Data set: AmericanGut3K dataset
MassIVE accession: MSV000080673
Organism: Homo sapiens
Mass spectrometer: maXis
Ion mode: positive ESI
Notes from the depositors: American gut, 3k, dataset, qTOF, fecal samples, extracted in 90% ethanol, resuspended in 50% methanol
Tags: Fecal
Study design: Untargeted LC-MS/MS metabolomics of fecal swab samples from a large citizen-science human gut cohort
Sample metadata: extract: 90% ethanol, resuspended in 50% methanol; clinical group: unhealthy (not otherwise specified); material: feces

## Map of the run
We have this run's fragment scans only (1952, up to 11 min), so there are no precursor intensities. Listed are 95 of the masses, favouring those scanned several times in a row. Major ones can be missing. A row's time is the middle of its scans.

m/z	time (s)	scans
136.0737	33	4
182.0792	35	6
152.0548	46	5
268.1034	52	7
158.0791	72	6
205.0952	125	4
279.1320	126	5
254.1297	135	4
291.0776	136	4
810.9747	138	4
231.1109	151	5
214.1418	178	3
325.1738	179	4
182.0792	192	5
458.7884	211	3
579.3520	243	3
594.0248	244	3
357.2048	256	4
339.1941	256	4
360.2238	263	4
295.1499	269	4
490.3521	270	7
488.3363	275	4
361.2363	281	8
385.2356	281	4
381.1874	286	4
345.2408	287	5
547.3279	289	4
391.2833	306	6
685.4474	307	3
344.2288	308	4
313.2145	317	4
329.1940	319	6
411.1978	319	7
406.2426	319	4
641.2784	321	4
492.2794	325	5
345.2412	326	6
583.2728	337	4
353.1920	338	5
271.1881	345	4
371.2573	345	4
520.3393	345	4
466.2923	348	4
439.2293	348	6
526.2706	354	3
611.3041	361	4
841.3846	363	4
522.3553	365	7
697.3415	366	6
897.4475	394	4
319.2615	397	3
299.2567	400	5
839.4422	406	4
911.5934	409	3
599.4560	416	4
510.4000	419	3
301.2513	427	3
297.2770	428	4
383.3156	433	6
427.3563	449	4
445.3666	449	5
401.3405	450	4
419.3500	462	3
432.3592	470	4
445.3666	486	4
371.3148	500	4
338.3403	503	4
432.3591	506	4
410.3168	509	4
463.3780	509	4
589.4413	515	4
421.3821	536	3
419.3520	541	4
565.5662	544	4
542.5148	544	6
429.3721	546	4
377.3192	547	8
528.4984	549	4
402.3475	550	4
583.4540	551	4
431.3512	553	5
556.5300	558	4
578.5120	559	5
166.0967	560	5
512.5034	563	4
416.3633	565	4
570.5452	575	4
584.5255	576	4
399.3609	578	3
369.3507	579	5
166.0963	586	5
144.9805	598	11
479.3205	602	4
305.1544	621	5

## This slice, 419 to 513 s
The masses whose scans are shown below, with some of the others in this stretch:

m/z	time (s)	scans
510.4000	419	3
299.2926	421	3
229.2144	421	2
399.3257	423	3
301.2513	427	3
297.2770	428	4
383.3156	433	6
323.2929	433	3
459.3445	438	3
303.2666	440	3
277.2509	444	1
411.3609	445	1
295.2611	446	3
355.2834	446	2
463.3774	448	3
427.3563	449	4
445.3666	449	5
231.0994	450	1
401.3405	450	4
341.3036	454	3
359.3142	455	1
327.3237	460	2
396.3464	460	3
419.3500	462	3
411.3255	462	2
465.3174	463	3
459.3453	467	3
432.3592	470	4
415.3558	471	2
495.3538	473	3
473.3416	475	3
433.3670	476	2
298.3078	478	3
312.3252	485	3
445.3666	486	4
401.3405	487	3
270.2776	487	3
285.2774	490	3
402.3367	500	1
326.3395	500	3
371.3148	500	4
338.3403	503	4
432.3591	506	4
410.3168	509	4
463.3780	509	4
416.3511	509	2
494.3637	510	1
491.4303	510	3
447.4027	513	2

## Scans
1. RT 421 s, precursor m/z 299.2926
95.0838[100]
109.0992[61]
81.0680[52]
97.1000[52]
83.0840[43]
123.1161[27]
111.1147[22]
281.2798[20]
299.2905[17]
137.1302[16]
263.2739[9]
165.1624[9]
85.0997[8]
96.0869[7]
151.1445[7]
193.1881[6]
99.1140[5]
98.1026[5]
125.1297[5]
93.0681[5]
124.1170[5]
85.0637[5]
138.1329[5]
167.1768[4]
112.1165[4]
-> The ion is C19H39O2+.
Peak formulas, by exact mass: 81.0680: C6H9+ | 83.0840: C6H11+ | 85.0637: C5H9O+ | 85.0997: C6H13+ | 93.0681: C7H9+ | 95.0838: C7H11+ | 97.1000: C7H13+ | 109.0992: C8H13+ | 111.1147: C8H15+ | 123.1161: C9H15+ | 125.1297: C9H17+ | 137.1302: C10H17+ | 167.1768: C12H23+ | 263.2739: C19H35+ (loss of 2 H2O) | 281.2798: C19H37O+ (loss of H2O) | 299.2905: precursor

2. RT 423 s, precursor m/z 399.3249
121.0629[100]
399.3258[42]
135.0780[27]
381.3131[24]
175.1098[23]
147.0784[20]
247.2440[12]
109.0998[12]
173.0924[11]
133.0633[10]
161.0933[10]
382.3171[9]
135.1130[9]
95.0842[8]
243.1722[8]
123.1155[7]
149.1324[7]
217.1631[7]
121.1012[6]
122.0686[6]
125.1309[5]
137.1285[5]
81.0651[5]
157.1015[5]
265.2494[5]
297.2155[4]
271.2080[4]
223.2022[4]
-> Ion formula probably C27H43O2+.
Peak formulas, by exact mass: 95.0842: C7H11+ | 109.0998: C8H13+ | 121.0629: C8H9O+ | 121.1012: C9H13+ | 123.1155: C9H15+ | 125.1309: C9H17+ | 133.0633: C9H9O+ | 135.0780: C9H11O+ | 147.0784: C10H11O+ | 149.1324: C11H17+ | 157.1015: C12H13+ | 161.0933: C11H13O+ | 175.1098: C12H15O+ | 223.2022: C15H27O+ | 243.1722: C17H23O+ | 265.2494: C18H33O+ | 297.2155: C21H29O+ | 381.3131: C27H41O+ (loss of H2O) | 399.3258: precursor

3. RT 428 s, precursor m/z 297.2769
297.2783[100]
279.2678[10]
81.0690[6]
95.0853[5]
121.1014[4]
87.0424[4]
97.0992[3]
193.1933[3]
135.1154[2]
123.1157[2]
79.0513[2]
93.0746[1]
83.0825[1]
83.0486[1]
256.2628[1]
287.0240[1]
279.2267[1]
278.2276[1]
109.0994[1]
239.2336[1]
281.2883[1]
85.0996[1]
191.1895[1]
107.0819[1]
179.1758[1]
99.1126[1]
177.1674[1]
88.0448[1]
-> The ion is C19H37O2+.
Peak formulas, by exact mass: 81.0690: C6H9+ | 83.0486: C5H7O+ | 85.0996: C6H13+ | 87.0424: C4H7O2+ | 95.0853: C7H11+ | 97.0992: C7H13+ | 109.0994: C8H13+ | 121.1014: C9H13+ | 123.1157: C9H15+ | 135.1154: C10H15+ | 193.1933: C14H25+ | 239.2336: C16H31O+ (loss of C3H6O) | 279.2678: C19H35O+ (loss of H2O) | 297.2783: precursor

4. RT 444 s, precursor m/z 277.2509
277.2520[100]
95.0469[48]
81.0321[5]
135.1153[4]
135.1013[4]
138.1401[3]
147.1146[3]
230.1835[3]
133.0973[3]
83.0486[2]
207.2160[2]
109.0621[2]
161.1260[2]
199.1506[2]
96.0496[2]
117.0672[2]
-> The ion is C19H33O+.
Peak formulas, by exact mass: 81.0321: C5H5O+ | 83.0486: C5H7O+ | 95.0469: C6H7O+ | 109.0621: C7H9O+ | 117.0672: C9H9+ | 135.1153: C10H15+ | 147.1146: C11H15+ | 277.2520: precursor

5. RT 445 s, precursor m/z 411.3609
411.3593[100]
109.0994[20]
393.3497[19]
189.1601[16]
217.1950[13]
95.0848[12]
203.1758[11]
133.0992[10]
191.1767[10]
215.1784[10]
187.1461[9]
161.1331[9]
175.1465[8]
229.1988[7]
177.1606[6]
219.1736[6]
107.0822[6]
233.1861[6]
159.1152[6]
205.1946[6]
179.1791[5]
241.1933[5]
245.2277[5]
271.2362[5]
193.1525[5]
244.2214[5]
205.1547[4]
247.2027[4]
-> The ion is C29H47O+.
Peak formulas, by exact mass: 95.0848: C7H11+ | 109.0994: C8H13+ | 133.0992: C10H13+ | 159.1152: C12H15+ | 175.1465: C13H19+ | 177.1606: C13H21+ | 179.1791: C13H23+ | 187.1461: C14H19+ | 189.1601: C14H21+ | 191.1767: C14H23+ | 203.1758: C15H23+ | 205.1547: C14H21O+ | 205.1946: C15H25+ | 215.1784: C16H23+ | 217.1950: C16H25+ | 219.1736: C15H23O+ | 233.1861: C16H25O+ | 241.1933: C18H25+ | 247.2027: C17H27O+ | 393.3497: C29H45+ (loss of H2O) | 411.3593: precursor

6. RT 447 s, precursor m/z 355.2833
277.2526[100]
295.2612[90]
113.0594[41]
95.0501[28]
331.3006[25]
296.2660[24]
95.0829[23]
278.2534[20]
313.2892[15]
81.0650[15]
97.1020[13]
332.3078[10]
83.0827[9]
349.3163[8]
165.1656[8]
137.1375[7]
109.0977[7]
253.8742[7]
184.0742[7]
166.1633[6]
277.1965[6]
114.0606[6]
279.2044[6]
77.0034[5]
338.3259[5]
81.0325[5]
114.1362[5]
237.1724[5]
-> Ion C21H39O4+, likely [M+H]+ of C21H38O4; structure open.
Chance of each structure for C21H38O4 [M+H]+: Persenone B, CCCCCCCCCCCCCC=CC(=O)CC(O)COC(C)=O 45% | C=CCCCCCCCC(O)C1CC(OC(C)=O)C(CCCCC)O1 3% | none of these 52%
Peak formulas, by exact mass: 81.0325: C5H5O+ | 95.0501: C6H7O+ | 95.0829: C7H11+ | 97.1020: C7H13+ | 113.0594: C6H9O2+ | 277.2526: C19H33O+ (loss of C2H6O3) | 295.2612: C19H35O2+ (loss of C2H4O2)

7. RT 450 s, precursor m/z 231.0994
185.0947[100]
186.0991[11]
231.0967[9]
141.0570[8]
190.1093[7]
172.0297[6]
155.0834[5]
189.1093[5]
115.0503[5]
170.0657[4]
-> Mass differences fit CH2O2 to 185.0947. Formula candidates: C14H15O3+, score 0.71. If right, neutral C14H14O3, [M+H]+. Assuming C14H15O3+: fragments: 185.0947 C13H13O+, 155.0834 C12H11+.

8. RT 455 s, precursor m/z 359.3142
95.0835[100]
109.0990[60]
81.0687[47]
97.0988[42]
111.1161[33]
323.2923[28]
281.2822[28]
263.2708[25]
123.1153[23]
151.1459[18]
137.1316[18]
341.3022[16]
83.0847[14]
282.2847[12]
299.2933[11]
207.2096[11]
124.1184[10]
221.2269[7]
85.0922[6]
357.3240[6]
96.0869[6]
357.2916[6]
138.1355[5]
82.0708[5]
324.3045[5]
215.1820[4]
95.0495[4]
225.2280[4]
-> Ion C21H43O4+, likely [M+H]+ of C21H42O4; structure open. Likely class: Fatty Acyls.
Chance of each structure for C21H42O4 [M+H]+: CCCCCCCCCCCCCCCC(O)CC(O)COC(C)=O (in silico) 15% | none of these 85%
Peak formulas, by exact mass: 81.0687: C6H9+ | 83.0847: C6H11+ | 95.0495: C6H7O+ | 95.0835: C7H11+ | 97.0988: C7H13+ | 109.0990: C8H13+ | 111.1161: C8H15+ | 123.1153: C9H15+ | 137.1316: C10H17+ | 151.1459: C11H19+ | 263.2708: C19H35+ | 281.2822: C19H37O+ (loss of C2H6O3) | 299.2933: C19H39O2+ (loss of C2H4O2) | 323.2923: C21H39O2+ (loss of 2 H2O) | 341.3022: C21H41O3+ (loss of H2O)

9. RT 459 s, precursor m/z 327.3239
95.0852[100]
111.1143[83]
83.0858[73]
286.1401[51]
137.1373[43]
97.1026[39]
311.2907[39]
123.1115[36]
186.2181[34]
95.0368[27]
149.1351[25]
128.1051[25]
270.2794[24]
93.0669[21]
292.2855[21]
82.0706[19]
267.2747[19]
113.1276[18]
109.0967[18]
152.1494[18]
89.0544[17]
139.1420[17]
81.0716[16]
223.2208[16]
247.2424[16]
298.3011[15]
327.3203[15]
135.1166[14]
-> The ion is C21H43O2+.

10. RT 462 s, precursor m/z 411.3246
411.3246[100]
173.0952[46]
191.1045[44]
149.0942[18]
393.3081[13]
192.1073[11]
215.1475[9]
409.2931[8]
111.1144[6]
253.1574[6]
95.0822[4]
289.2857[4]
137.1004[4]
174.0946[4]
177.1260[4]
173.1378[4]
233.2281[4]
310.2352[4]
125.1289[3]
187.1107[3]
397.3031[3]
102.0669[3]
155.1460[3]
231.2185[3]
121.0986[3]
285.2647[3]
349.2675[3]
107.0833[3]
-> The ion is C28H43O2+.
Peak formulas, by exact mass: 107.0833: C8H11+ | 111.1144: C8H15+ | 121.0986: C9H13+ | 149.0942: C10H13O+ | 173.0952: C12H13O+ | 177.1260: C12H17O+ | 187.1107: C13H15O+ | 191.1045: C12H15O2+ | 253.1574: C18H21O+ | 289.2857: C21H37+ | 393.3081: C28H41O+ (loss of H2O) | 397.3031: C27H41O2+ (loss of CH2) | 411.3246: precursor

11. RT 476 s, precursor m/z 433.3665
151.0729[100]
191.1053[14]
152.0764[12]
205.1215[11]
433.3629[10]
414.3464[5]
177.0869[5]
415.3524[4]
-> Ion C28H49O3+, likely [M+H]+ of C28H48O3; structure open. Likely class: Prenol lipids.
Peak formulas, by exact mass: 151.0729: C9H11O2+ | 191.1053: C12H15O2+ | 205.1215: C13H17O2+ | 415.3524: C28H47O2+ (loss of H2O) | 433.3629: precursor

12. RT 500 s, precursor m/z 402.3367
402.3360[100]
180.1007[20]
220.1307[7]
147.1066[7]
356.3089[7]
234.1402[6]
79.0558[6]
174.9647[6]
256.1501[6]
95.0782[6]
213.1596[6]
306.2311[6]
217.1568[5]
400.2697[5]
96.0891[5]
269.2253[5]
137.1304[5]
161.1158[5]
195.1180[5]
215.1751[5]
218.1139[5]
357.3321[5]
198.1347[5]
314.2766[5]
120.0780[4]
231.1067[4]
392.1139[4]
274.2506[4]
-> Ion formula probably C26H44NO2+. This scan alone may not settle the call.

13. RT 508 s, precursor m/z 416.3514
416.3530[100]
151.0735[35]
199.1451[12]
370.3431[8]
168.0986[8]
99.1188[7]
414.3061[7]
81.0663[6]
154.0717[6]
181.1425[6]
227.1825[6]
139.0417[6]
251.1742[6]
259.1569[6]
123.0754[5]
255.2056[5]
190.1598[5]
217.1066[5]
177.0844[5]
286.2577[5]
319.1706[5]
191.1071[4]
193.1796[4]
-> The ion is C27H46NO2+. This scan alone may not settle the call.
Peak formulas, by exact mass: 151.0735: C9H11O2+ | 168.0986: C9H14NO2+ | 191.1071: C12H15O2+ | 199.1451: C15H19+ | 255.2056: C19H27+ | 370.3431: C26H44N+ (loss of CH2O2) | 416.3530: precursor

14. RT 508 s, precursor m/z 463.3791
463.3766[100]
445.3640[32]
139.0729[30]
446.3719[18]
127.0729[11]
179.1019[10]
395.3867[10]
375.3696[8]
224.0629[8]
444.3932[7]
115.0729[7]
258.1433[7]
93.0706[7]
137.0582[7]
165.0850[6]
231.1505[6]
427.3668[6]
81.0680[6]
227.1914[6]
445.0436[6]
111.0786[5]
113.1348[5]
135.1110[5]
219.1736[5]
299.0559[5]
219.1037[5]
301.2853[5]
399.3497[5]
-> The ion is C29H51O4+. This scan alone may not settle the call.
Chance of each structure for C29H50O4 [M+H]+: Alpha-Tocospiro A, CC(=O)C1(O)C(C)=C(C)C(=O)C12CCC(C)(CCCC(C)CCCC(C)CCCC(C)C)O2 4% | CC1=C(C)C2(OO)OC(C)(CCCC(C)CCCC(C)CCCC(C)C)CCC2=C(C)C1=O 3% | CC1=C(C)C(=O)C(CCC(C)(O)CCCC(C)CCCC(C)CCCC(C)(C)O)=C(C)C1=O 3% | none of these 90%
Peak formulas, by exact mass: 81.0680: C6H9+ | 93.0706: C7H9+ | 111.0786: C7H11O+ | 115.0729: C6H11O2+ | 127.0729: C7H11O2+ | 137.0582: C8H9O2+ | 139.0729: C8H11O2+ | 219.1736: C15H23O+ | 301.2853: C22H37+ | 445.3640: C29H49O3+ (loss of H2O) | 463.3766: precursor

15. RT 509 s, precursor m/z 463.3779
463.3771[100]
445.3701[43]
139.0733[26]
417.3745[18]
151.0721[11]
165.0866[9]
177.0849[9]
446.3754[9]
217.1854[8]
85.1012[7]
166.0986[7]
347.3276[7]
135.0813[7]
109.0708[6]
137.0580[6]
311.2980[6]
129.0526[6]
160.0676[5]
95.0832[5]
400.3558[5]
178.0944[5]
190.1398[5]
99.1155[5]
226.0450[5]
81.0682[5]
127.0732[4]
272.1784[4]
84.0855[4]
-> The ion is C29H51O4+. This scan alone may not settle the call.

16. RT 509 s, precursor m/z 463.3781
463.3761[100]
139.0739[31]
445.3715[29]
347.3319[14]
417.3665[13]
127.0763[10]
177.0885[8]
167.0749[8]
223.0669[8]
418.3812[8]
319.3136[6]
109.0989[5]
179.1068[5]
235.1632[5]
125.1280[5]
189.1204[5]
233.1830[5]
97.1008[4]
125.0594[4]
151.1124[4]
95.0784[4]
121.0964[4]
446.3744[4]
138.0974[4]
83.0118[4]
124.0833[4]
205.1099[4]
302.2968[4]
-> The ion is C29H51O4+. This scan alone may not settle the call.

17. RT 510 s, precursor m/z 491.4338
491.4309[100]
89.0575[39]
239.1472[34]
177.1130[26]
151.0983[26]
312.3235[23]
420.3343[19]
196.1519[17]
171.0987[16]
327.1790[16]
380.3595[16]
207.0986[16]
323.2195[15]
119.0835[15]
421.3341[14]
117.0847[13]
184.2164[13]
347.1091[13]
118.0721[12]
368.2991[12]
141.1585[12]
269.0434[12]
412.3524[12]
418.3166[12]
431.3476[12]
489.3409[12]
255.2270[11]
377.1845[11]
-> Ion formula probably C28H59O6+. This scan alone may not settle the call. Much of the strong signal is not assigned to this ion.

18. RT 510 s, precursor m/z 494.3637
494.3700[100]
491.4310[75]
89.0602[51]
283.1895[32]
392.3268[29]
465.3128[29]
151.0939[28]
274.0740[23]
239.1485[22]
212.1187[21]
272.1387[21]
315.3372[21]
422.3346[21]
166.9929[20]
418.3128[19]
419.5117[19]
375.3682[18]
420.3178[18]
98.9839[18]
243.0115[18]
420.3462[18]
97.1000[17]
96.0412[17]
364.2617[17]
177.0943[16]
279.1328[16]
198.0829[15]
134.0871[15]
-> Low-mass fragments fit 97.1000 C7H13+, 89.0602 C4H9O2+. Commonly read as 89.0602 (polyethylene glycol unit), though other structures fit.

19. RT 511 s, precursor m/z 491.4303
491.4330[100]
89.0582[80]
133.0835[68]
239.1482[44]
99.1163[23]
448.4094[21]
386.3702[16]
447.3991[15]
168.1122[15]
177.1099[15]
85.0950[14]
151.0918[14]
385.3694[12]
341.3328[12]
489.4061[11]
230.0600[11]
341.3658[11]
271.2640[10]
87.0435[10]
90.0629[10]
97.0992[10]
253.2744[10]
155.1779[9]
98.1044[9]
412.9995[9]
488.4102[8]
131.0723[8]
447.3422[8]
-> Low-mass fragments fit 155.1779 C11H23+, 99.1163 C7H15+, 97.0992 C7H13+, 89.0582 C4H9O2+, 87.0435 C4H7O2+. Commonly read as 89.0582 (polyethylene glycol unit), though other structures fit.

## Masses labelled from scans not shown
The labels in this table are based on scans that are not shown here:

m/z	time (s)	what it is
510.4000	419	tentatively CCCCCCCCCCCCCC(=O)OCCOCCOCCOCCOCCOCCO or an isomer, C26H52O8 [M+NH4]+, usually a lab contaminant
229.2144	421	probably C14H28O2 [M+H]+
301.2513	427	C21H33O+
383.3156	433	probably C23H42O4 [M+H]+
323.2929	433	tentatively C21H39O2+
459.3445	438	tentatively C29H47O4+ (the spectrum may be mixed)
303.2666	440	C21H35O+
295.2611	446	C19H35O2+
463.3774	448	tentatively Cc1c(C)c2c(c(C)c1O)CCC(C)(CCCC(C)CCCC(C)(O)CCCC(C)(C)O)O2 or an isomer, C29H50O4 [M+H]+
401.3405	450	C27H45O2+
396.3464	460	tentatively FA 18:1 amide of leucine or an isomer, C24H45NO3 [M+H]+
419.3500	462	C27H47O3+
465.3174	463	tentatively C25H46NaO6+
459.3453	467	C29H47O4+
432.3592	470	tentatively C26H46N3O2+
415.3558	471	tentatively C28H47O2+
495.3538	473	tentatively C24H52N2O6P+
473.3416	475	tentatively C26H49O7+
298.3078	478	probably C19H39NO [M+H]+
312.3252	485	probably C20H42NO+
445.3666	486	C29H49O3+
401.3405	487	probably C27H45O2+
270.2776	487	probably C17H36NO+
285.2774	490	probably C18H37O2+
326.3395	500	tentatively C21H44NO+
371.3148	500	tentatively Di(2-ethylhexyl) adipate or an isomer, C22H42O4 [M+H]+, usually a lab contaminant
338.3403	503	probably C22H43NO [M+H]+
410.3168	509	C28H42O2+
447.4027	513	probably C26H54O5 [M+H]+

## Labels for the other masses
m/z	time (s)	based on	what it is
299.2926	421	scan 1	C19H39O2+
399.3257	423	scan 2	tentatively C27H43O2+
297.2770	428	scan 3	C19H37O2+
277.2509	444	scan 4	C19H33O+
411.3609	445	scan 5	C29H47O+
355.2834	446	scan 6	probably C21H38O4 [M+H]+
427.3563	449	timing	probably [M+H-2H2O]+ of the molecule that gives 463.3774 (C29H50O4)
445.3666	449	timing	probably [M+H-H2O]+ of the molecule that gives 463.3774 (C29H50O4)
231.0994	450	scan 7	unknown
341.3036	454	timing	probably [M+H-H2O]+ of the molecule that gives 359.3142 (C21H42O4)
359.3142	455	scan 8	probably C21H42O4 [M+H]+
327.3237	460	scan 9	probably C21H43O2+
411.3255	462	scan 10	C28H43O2+
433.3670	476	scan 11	probably C28H48O3 [M+H]+
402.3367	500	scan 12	tentatively C26H44NO2+
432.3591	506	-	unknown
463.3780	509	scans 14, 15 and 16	probably C29H51O4+
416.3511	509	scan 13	probably C27H46NO2+
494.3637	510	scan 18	unknown
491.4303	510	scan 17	tentatively C28H59O6+ (the spectrum may be mixed)

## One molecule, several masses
- At 448 s, 3 masses probably come from one molecule, tentatively Cc1c(C)c2c(c(C)c1O)CCC(C)(CCCC(C)CCCC(C)(O)CCCC(C)(C)O)O2 or an isomer (C29H50O4): 463.3774 [M+H]+, 445.3666 [M+H-H2O]+ and 427.3563 [M+H-2H2O]+.
- At 455 s, 2 masses probably come from one molecule, C21H42O4: 359.3142 [M+H]+ and 341.3036 [M+H-H2O]+.